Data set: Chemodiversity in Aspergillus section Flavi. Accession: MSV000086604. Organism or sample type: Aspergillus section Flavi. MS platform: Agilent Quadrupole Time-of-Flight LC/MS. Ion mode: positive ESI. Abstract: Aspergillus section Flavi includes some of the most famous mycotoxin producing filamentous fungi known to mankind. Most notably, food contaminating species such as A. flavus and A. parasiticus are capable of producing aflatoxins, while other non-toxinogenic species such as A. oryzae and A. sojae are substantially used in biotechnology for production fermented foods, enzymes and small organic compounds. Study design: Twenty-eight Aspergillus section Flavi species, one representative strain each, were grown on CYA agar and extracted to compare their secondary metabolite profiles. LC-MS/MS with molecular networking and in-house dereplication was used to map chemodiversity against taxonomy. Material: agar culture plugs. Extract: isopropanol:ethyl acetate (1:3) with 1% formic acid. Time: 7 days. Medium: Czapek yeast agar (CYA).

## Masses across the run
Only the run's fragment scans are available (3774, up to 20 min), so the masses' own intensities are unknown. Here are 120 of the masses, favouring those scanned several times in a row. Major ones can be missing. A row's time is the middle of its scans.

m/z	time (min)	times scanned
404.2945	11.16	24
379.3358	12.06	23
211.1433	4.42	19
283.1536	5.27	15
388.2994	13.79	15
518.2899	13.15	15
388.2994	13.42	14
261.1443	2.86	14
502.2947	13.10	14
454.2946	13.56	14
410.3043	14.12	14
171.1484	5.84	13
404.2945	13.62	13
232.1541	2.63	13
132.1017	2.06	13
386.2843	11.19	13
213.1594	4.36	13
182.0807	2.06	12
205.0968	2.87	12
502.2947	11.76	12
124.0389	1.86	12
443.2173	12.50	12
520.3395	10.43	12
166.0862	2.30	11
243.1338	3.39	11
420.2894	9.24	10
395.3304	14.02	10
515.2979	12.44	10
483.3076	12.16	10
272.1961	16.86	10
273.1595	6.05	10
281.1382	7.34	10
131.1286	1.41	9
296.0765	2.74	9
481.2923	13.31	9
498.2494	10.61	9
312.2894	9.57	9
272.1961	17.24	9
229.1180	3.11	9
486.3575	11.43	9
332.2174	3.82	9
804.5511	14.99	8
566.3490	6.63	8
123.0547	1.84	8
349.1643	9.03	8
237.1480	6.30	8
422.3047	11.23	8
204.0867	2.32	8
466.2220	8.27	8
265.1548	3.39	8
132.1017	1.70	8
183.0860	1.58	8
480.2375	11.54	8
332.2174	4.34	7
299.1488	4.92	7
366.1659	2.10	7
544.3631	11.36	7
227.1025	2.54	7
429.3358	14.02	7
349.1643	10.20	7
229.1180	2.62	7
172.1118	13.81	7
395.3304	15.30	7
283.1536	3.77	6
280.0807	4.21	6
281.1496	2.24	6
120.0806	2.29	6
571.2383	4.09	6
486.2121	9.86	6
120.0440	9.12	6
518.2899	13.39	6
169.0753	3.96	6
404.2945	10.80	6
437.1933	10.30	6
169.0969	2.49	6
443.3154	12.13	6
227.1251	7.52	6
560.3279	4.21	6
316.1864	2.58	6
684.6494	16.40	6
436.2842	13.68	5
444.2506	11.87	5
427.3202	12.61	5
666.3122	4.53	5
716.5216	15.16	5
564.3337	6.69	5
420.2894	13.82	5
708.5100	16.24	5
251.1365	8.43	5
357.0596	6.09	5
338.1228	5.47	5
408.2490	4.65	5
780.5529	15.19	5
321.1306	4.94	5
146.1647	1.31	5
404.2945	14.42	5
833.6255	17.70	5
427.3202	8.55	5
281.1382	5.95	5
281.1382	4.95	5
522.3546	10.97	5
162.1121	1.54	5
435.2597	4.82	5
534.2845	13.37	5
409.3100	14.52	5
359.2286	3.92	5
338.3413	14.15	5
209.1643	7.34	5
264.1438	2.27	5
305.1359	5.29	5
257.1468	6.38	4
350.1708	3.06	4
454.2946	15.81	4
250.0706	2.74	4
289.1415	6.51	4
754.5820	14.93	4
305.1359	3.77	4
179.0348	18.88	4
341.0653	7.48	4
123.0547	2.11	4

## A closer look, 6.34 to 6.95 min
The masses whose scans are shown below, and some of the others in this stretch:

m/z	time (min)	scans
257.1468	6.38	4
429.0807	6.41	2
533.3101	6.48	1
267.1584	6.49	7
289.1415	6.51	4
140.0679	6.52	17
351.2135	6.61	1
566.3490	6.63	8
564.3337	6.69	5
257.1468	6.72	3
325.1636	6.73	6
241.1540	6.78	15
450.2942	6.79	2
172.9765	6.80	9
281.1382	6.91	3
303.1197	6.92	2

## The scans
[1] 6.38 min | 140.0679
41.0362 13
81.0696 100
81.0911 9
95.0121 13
Tentative composition C5H11NNaO2+. This scan alone may not settle the call. Much of the strong signal is not assigned to this ion.

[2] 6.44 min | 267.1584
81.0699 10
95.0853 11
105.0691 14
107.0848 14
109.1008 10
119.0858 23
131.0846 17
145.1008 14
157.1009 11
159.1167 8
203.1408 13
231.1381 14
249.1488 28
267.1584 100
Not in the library, but it fragments like parthenolide (C=C1C(=O)OC2C1CCC(C)=CCCC1(C)OC21) offset by +18.0106 = +H2O. That gives C15H23O4+. Likely change: water added: a hydrated form, or a less dehydrated ion of the same compound. The link is tentative.
Annotated peaks: 267.1584 precursor; 249.1488 C15H21O3+ loss of H2O; 231.1381 C15H19O2+ loss of 2 H2O; 159.1167 C12H15+ loss of C3H8O4; 157.1009 C12H13+; 145.1008 C11H13+ loss of C4H10O4; 131.0846 C10H11+ loss of C5H12O4; 119.0858 C9H11+ loss of C6H12O4; 109.1008 C8H13+ loss of C7H10O4; 107.0848 C8H11+ loss of C7H12O4; 105.0691 C8H9+ loss of C7H14O4; 95.0853 C7H11+ loss of C8H12O4; 81.0699 C6H9+ loss of C9H14O4

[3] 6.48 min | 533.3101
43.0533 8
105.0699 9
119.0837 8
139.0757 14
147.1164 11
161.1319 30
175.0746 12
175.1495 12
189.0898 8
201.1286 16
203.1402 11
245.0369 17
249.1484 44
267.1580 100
Composition C30H45O8+; not identified further.
Annotated peaks: 267.1580 C15H23O4+; 249.1484 C15H21O3+; 189.0898 C12H13O2+; 175.0746 C11H11O2+; 161.1319 C12H17+; 147.1164 C11H15+; 139.0757 C8H11O2+; 105.0699 C8H9+; 43.0533 C3H7+

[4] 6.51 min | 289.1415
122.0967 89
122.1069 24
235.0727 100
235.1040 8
Composition C15H22NaO4+; not identified further. Another ion of the same compound would help confirm this. Much of the strong signal is not assigned to this ion.

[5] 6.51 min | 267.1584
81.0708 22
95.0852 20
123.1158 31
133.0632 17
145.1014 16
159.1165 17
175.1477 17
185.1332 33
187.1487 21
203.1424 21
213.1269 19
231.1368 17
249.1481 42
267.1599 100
Composition C15H23O4+; not identified further.
Annotated peaks: 267.1599 precursor; 249.1481 C15H21O3+ loss of H2O; 231.1368 C15H19O2+ loss of 2 H2O; 213.1269 C15H17O+ loss of 3 H2O; 203.1424 C14H19O+ loss of CH2O2 + H2O; 187.1487 C14H19+ loss of CH4O4; 175.1477 C13H19+ loss of C2H4O4; 159.1165 C12H15+ loss of C3H8O4; 145.1014 C11H13+ loss of C4H10O4; 123.1158 C9H15+ loss of C6H8O4; 95.0852 C7H11+ loss of C8H12O4

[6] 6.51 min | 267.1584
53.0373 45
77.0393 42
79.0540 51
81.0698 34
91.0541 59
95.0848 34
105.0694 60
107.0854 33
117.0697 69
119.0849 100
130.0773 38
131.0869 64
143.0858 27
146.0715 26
Composition C15H23O4+; not identified further.
Annotated peaks: 146.0715 C10H10O+•; 143.0858 C11H11+; 130.0773 C10H10+•; 119.0849 C9H11+ loss of C6H12O4; 117.0697 C9H9+ loss of C6H14O4; 107.0854 C8H11+ loss of C7H12O4; 105.0694 C8H9+ loss of C7H14O4; 95.0848 C7H11+ loss of C8H12O4; 91.0541 C7H7+ loss of C8H16O4; 81.0698 C6H9+ loss of C9H14O4; 79.0540 C6H7+ loss of C9H16O4; 77.0393 C6H5+ loss of C9H18O4

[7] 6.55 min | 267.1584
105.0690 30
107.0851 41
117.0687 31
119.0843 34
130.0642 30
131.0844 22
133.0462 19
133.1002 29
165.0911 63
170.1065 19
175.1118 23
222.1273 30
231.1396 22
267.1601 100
Composition C15H23O4+; not identified further.
Annotated peaks: 267.1601 precursor; 175.1118 C12H15O+ loss of C3H8O3; 165.0911 C10H13O2+ loss of C5H10O2; 133.1002 C10H13+ loss of C5H10O4; 131.0844 C10H11+ loss of C5H12O4; 119.0843 C9H11+ loss of C6H12O4; 117.0687 C9H9+ loss of C6H14O4; 107.0851 C8H11+ loss of C7H12O4; 105.0690 C8H9+ loss of C7H14O4

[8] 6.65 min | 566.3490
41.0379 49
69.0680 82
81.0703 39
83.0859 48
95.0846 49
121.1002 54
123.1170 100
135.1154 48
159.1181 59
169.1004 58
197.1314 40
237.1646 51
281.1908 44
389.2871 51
Tentative composition C31H52NO6S+. This scan alone may not settle the call.
Annotated peaks: 281.1908 C20H25O+; 237.1646 C18H21+; 197.1314 C15H17+; 169.1004 C13H13+; 123.1170 C9H15+; 121.1002 C9H13+; 95.0846 C7H11+; 83.0859 C6H11+; 81.0703 C6H9+; 41.0379 C3H5+

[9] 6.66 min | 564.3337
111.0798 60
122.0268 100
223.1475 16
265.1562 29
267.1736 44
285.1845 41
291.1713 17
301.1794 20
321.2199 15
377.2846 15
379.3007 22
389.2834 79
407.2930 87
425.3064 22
No annotation.

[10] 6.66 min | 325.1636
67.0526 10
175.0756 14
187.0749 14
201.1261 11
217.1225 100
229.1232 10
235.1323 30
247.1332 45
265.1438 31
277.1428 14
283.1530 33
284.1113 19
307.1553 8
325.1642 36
Likely formula C17H24O6 ([M+H]+, ion C17H25O6+).
Annotated peaks: 325.1642 precursor; 283.1530 C15H23O5+ loss of C2H2O; 277.1428 C16H21O4+ loss of CH4O2; 265.1438 C15H21O4+ loss of C2H4O2; 247.1332 C15H19O3+ loss of C2H6O3; 235.1323 C14H19O3+ loss of C3H6O3; 217.1225 C14H17O2+ loss of C3H8O4; 201.1261 C14H17O+ loss of C3H8O5; 175.0756 C11H11O2+ loss of C6H14O4

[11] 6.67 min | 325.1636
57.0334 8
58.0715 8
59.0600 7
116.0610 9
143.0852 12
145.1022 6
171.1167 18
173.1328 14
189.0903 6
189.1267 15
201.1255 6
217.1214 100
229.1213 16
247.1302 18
Likely formula C17H24O6 ([M+H]+, ion C17H25O6+).
Annotated peaks: 229.1213 C15H17O2+; 217.1214 C14H17O2+ loss of C3H8O4; 189.1267 C13H17O+ loss of C4H8O5; 189.0903 C12H13O2+ loss of C5H12O4; 173.1328 C13H17+ loss of C4H8O6; 171.1167 C13H15+ loss of C4H10O6; 143.0852 C11H11+ loss of C6H14O6; 57.0334 C3H5O+

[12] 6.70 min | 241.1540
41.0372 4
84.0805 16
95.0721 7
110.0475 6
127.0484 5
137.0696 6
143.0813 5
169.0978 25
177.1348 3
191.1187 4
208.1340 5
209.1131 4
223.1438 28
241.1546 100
Composition C12H21N2O3+; not identified further.
Annotated peaks: 241.1546 precursor; 223.1438 C12H19N2O2+ loss of H2O; 143.0813 C6H11N2O2+ loss of C6H10O; 110.0475 C5H6N2O+•; 84.0805 C5H10N+ loss of C7H11NO3
Structure candidates for C12H20N2O3 [M+H]+, most likely first: Neohydroxyaspergillic Acid, CC(C)Cc1ncc(C(O)C(C)C)n(O)c1=O 0.38; CCC(C)(O)c1cnc(CC(C)C)c(=O)n1O 0.20; not listed 0.42

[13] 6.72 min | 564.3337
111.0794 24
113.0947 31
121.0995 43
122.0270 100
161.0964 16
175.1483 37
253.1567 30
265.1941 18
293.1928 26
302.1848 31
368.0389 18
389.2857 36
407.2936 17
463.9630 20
Tentative composition C31H50NO6S+.
Annotated peaks: 407.2936 C28H39O2+; 389.2857 C25H41OS+ loss of C6H9NO5; 293.1928 C18H29OS+; 265.1941 C20H25+; 175.1483 C13H19+; 161.0964 C11H13O+; 122.0270 C3H8NO2S+; 111.0794 C7H11O+

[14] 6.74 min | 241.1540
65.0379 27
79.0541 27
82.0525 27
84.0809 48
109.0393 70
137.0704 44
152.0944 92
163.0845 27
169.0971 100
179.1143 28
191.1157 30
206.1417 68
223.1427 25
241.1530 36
Likely formula C12H20N2O3 ([M+H]+, ion C12H21N2O3+).
Annotated peaks: 241.1530 precursor; 223.1427 C12H19N2O2+ loss of H2O; 206.1417 C12H18N2O+•; 169.0971 C8H13N2O2+ loss of C4H8O; 152.0944 C8H12N2O+•; 137.0704 C7H9N2O+ loss of C5H12O2; 109.0393 C5H5N2O+ loss of C7H16O2; 84.0809 C5H10N+ loss of C7H11NO3; 79.0541 C6H7+ loss of C6H14N2O3; 65.0379 C5H5+ loss of C7H16N2O3
Structure candidates for C12H20N2O3 [M+H]+, most likely first: Neohydroxyaspergillic Acid, CC(C)Cc1ncc(C(O)C(C)C)n(O)c1=O 0.19; CCC(C)(O)c1cnc(CC(C)C)c(=O)n1O 0.16; not listed 0.65

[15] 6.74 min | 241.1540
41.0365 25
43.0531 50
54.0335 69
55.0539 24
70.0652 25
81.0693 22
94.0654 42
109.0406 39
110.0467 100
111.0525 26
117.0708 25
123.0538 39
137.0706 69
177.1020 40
Likely formula C12H20N2O3 ([M+H]+, ion C12H21N2O3+).
Annotated peaks: 177.1020 C10H13N2O+; 137.0706 C7H9N2O+ loss of C5H12O2; 110.0467 C5H6N2O+•; 94.0654 C6H8N+ loss of C6H13NO3; 81.0693 C6H9+ loss of C6H12N2O3; 70.0652 C4H8N+ loss of C8H13NO3; 55.0539 C4H7+ loss of C8H14N2O3; 54.0335 C3H4N+ loss of C9H17NO3

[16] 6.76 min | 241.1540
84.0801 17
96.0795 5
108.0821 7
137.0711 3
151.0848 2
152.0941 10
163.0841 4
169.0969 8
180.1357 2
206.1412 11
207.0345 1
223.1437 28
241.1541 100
Composition C12H21N2O3+; not identified further.
Annotated peaks: 241.1541 precursor; 223.1437 C12H19N2O2+ loss of H2O; 206.1412 C12H18N2O+•; 169.0969 C8H13N2O2+ loss of C4H8O; 152.0941 C8H12N2O+•; 137.0711 C7H9N2O+ loss of C5H12O2; 84.0801 C5H10N+ loss of C7H11NO3
Structure candidates for C12H20N2O3 [M+H]+, most likely first: CCC(C)(O)c1cnc(CC(C)C)c(=O)n1O 0.07; Neohydroxyaspergillic Acid, CC(C)Cc1ncc(C(O)C(C)C)n(O)c1=O 0.04; not listed 0.89

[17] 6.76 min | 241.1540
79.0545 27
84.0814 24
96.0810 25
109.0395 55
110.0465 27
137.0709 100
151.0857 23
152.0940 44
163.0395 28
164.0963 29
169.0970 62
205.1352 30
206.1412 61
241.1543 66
Likely formula C12H20N2O3 ([M+H]+, ion C12H21N2O3+).
Annotated peaks: 241.1543 precursor; 206.1412 C12H18N2O+•; 169.0970 C8H13N2O2+ loss of C4H8O; 152.0940 C8H12N2O+•; 151.0857 C8H11N2O+ loss of C4H10O2; 137.0709 C7H9N2O+ loss of C5H12O2; 110.0465 C5H6N2O+•; 109.0395 C5H5N2O+ loss of C7H16O2; 96.0810 C6H10N+ loss of C6H11NO3; 84.0814 C5H10N+ loss of C7H11NO3; 79.0545 C6H7+ loss of C6H14N2O3
Structure candidates for C12H20N2O3 [M+H]+, most likely first: Neohydroxyaspergillic Acid, CC(C)Cc1ncc(C(O)C(C)C)n(O)c1=O 0.18; CCC(C)(O)c1cnc(CC(C)C)c(=O)n1O 0.11; CC(C)Cc1ncc(C(O)C(C)C)[n+]([O-])c1O 0.06; not listed 0.65

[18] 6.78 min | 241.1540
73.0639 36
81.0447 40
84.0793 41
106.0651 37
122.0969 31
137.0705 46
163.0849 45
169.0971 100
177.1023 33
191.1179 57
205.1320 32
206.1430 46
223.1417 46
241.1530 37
Tentative composition C12H21N2O3+.
Annotated peaks: 241.1530 precursor; 191.1179 C11H15N2O+; 177.1023 C10H13N2O+; 169.0971 C8H13N2O2+ loss of C4H8O; 137.0705 C7H9N2O+ loss of C5H12O2; 122.0969 C8H12N+ loss of C4H9NO3; 106.0651 C7H8N+ loss of C5H13NO3; 81.0447 C4H5N2+ loss of C8H16O3; 73.0639 C4H9O+ loss of C8H12N2O2
Structure candidates for C12H20N2O3 [M+H]+, most likely first: Neohydroxyaspergillic Acid, CC(C)Cc1ncc(C(O)C(C)C)n(O)c1=O 0.11; not listed 0.89

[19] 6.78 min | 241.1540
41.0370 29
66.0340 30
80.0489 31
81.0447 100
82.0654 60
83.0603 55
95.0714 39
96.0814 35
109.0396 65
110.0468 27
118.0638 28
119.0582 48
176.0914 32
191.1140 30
Tentative composition C12H21N2O3+.
Annotated peaks: 110.0468 C5H6N2O+•; 109.0396 C5H5N2O+ loss of C7H16O2; 96.0814 C6H10N+ loss of C6H11NO3; 83.0603 C4H7N2+ loss of C8H14O3; 82.0654 C5H8N+ loss of C7H13NO3; 81.0447 C4H5N2+ loss of C8H16O3; 80.0489 C5H6N+ loss of C7H15NO3; 66.0340 C4H4N+ loss of C8H17NO3
Structure candidates for C12H20N2O3 [M+H]+, most likely first: Neohydroxyaspergillic Acid, CC(C)Cc1ncc(C(O)C(C)C)n(O)c1=O 0.38; SCRC99-5, CCC(C)c1oc(C(C)C)nc1C(=O)NOC 0.06; not listed 0.56

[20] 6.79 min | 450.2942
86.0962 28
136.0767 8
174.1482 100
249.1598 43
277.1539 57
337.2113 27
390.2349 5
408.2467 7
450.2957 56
Ranked ion formulas (unconfirmed): C24H40N3O5+, score 0.14. Low-mass fragments fit 86.0962 C5H12N+. Commonly read as 86.0962 (leucine or isoleucine immonium), though other structures fit.

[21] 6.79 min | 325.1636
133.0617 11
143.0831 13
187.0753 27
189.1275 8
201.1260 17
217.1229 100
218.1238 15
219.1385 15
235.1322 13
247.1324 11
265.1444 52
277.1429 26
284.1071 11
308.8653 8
Tentative composition C17H25O6+.
Annotated peaks: 277.1429 C16H21O4+ loss of CH4O2; 247.1324 C15H19O3+ loss of C2H6O3; 235.1322 C14H19O3+ loss of C3H6O3; 219.1385 C14H19O2+ loss of C3H6O4; 217.1229 C14H17O2+ loss of C3H8O4; 201.1260 C14H17O+ loss of C3H8O5; 189.1275 C13H17O+ loss of C4H8O5

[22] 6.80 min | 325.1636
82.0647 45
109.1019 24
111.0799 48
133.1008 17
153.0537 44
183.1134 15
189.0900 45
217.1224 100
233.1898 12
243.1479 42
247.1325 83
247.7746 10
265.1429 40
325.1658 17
Tentative composition C17H25O6+.
Annotated peaks: 325.1658 precursor; 265.1429 C15H21O4+ loss of C2H4O2; 247.1325 C15H19O3+ loss of C2H6O3; 217.1224 C14H17O2+ loss of C3H8O4; 189.0900 C12H13O2+ loss of C5H12O4; 153.0537 C8H9O3+ loss of C9H16O3; 133.1008 C10H13+ loss of C7H12O6; 111.0799 C7H11O+; 109.1019 C8H13+

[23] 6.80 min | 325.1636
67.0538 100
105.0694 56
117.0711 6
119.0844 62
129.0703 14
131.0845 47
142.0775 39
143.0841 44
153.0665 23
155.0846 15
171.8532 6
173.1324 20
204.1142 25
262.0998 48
Tentative composition C17H25O6+.
Annotated peaks: 204.1142 C13H16O2+•; 173.1324 C13H17+ loss of C4H8O6; 155.0846 C12H11+; 142.0775 C11H10+•; 131.0845 C10H11+ loss of C7H14O6; 129.0703 C10H9+ loss of C7H16O6; 119.0844 C9H11+; 105.0694 C8H9+; 67.0538 C5H7+

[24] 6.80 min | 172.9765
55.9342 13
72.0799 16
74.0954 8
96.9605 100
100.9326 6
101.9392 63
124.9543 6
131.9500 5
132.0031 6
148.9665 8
Likely inorganic or metal-containing ion.

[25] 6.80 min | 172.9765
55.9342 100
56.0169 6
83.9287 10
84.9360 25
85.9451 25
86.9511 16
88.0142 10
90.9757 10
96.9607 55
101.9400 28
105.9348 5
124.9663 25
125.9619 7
Likely inorganic or metal-containing ion.

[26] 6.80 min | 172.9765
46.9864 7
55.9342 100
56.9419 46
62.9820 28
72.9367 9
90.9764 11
Likely inorganic or metal-containing ion.

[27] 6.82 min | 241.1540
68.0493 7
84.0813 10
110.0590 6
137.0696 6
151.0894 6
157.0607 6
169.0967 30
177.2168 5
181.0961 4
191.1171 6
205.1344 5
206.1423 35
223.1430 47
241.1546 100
Likely formula C12H20N2O3 ([M+H]+, ion C12H21N2O3+).
Annotated peaks: 241.1546 precursor; 223.1430 C12H19N2O2+ loss of H2O; 191.1171 C11H15N2O+; 181.0961 C9H13N2O2+ loss of C3H8O; 169.0967 C8H13N2O2+ loss of C4H8O; 157.0607 C6H9N2O3+ loss of C6H12; 110.0590 C6H8NO+ loss of C6H13NO2; 84.0813 C5H10N+ loss of C7H11NO3; 68.0493 C4H6N+ loss of C8H15NO3
Structure candidates for C12H20N2O3 [M+H]+, most likely first: CC(C)Cc1ncc(C(O)C(C)C)[n+]([O-])c1O 0.29; CCC(C)(O)c1cnc(CC(C)C)c(=O)n1O 0.14; not listed 0.57

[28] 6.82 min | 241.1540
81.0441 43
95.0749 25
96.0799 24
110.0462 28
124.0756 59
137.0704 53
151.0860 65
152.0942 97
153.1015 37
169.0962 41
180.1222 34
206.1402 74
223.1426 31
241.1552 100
Likely formula C12H20N2O3 ([M+H]+, ion C12H21N2O3+).
Annotated peaks: 241.1552 precursor; 223.1426 C12H19N2O2+ loss of H2O; 206.1402 C12H18N2O+•; 169.0962 C8H13N2O2+ loss of C4H8O; 153.1015 C8H13N2O+ loss of C4H8O2; 152.0942 C8H12N2O+•; 151.0860 C8H11N2O+ loss of C4H10O2; 137.0704 C7H9N2O+ loss of C5H12O2; 124.0756 C7H10NO+ loss of C5H11NO2; 96.0799 C6H10N+ loss of C6H11NO3; 81.0441 C4H5N2+ loss of C8H16O3
Structure candidates for C12H20N2O3 [M+H]+, most likely first: Neohydroxyaspergillic Acid, CC(C)Cc1ncc(C(O)C(C)C)n(O)c1=O 0.19; CCC(C)(O)c1cnc(CC(C)C)c(=O)n1O 0.16; not listed 0.65

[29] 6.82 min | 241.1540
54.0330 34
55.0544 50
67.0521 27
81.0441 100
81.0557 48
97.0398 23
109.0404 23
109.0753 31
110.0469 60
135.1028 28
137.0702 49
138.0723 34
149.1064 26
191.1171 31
Tentative composition C12H21N2O3+.
Annotated peaks: 191.1171 C11H15N2O+; 149.1064 C9H13N2+ loss of C3H8O3; 137.0702 C7H9N2O+ loss of C5H12O2; 110.0469 C5H6N2O+•; 109.0753 C6H9N2+ loss of C6H12O3; 109.0404 C5H5N2O+ loss of C7H16O2; 97.0398 C4H5N2O+ loss of C8H16O2; 81.0441 C4H5N2+ loss of C8H16O3; 55.0544 C4H7+ loss of C8H14N2O3; 54.0330 C3H4N+ loss of C9H17NO3

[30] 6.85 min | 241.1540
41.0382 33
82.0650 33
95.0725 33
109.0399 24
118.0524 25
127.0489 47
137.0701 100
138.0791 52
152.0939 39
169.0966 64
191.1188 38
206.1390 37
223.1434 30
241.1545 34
Likely formula C12H20N2O3 ([M+H]+, ion C12H21N2O3+).
Annotated peaks: 241.1545 precursor; 223.1434 C12H19N2O2+ loss of H2O; 169.0966 C8H13N2O2+ loss of C4H8O; 152.0939 C8H12N2O+•; 138.0791 C7H10N2O+•; 137.0701 C7H9N2O+ loss of C5H12O2; 118.0524 C7H6N2+•; 109.0399 C5H5N2O+ loss of C7H16O2; 82.0650 C5H8N+ loss of C7H13NO3; 41.0382 C3H5+
Structure candidates for C12H20N2O3 [M+H]+, most likely first: Neohydroxyaspergillic Acid, CC(C)Cc1ncc(C(O)C(C)C)n(O)c1=O 0.19; CCC(C)(O)c1cnc(CC(C)C)c(=O)n1O 0.16; not listed 0.65

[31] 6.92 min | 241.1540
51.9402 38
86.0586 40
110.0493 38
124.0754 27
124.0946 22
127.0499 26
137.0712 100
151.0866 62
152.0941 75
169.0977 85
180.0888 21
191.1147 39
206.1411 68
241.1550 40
Likely formula C12H20N2O3 ([M+H]+, ion C12H21N2O3+).
Annotated peaks: 241.1550 precursor; 206.1411 C12H18N2O+•; 180.0888 C9H12N2O2+•; 169.0977 C8H13N2O2+ loss of C4H8O; 152.0941 C8H12N2O+•; 151.0866 C8H11N2O+ loss of C4H10O2; 137.0712 C7H9N2O+ loss of C5H12O2; 127.0499 C5H7N2O2+ loss of C7H14O; 124.0754 C7H10NO+ loss of C5H11NO2
Structure candidates for C12H20N2O3 [M+H]+, most likely first: Neohydroxyaspergillic Acid, CC(C)Cc1ncc(C(O)C(C)C)n(O)c1=O 0.19; CCC(C)(O)c1cnc(CC(C)C)c(=O)n1O 0.16; not listed 0.65

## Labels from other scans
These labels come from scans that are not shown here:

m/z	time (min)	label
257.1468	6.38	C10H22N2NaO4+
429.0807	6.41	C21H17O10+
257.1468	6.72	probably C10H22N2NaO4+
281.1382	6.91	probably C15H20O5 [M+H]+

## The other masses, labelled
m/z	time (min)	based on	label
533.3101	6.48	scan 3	C30H45O8+
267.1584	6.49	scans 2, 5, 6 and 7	C15H23O4+
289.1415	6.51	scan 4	probably C15H22NaO4+ (the spectrum may be mixed)
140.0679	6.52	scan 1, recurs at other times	tentatively C5H11NNaO2+ (the spectrum may be mixed) (perhaps background, or a peak's tail)
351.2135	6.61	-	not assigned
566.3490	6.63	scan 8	tentatively C31H52NO6S+
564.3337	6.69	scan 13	tentatively C31H50NO6S+
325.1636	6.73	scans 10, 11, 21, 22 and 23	probably C17H24O6 [M+H]+
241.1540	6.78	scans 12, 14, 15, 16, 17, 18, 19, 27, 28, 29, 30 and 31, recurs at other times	probably C12H20N2O3 [M+H]+ (perhaps background, or a peak's tail)
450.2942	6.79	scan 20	not assigned
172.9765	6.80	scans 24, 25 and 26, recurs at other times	probably an inorganic or metal-containing ion (perhaps background, or a peak's tail)
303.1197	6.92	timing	probably [M+Na]+ of the molecule that gives 281.1382 (C15H20O5)

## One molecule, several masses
- At 6.91 min, 2 masses probably come from one molecule, C15H20O5: 281.1382 [M+H]+ and 303.1197 [M+Na]+.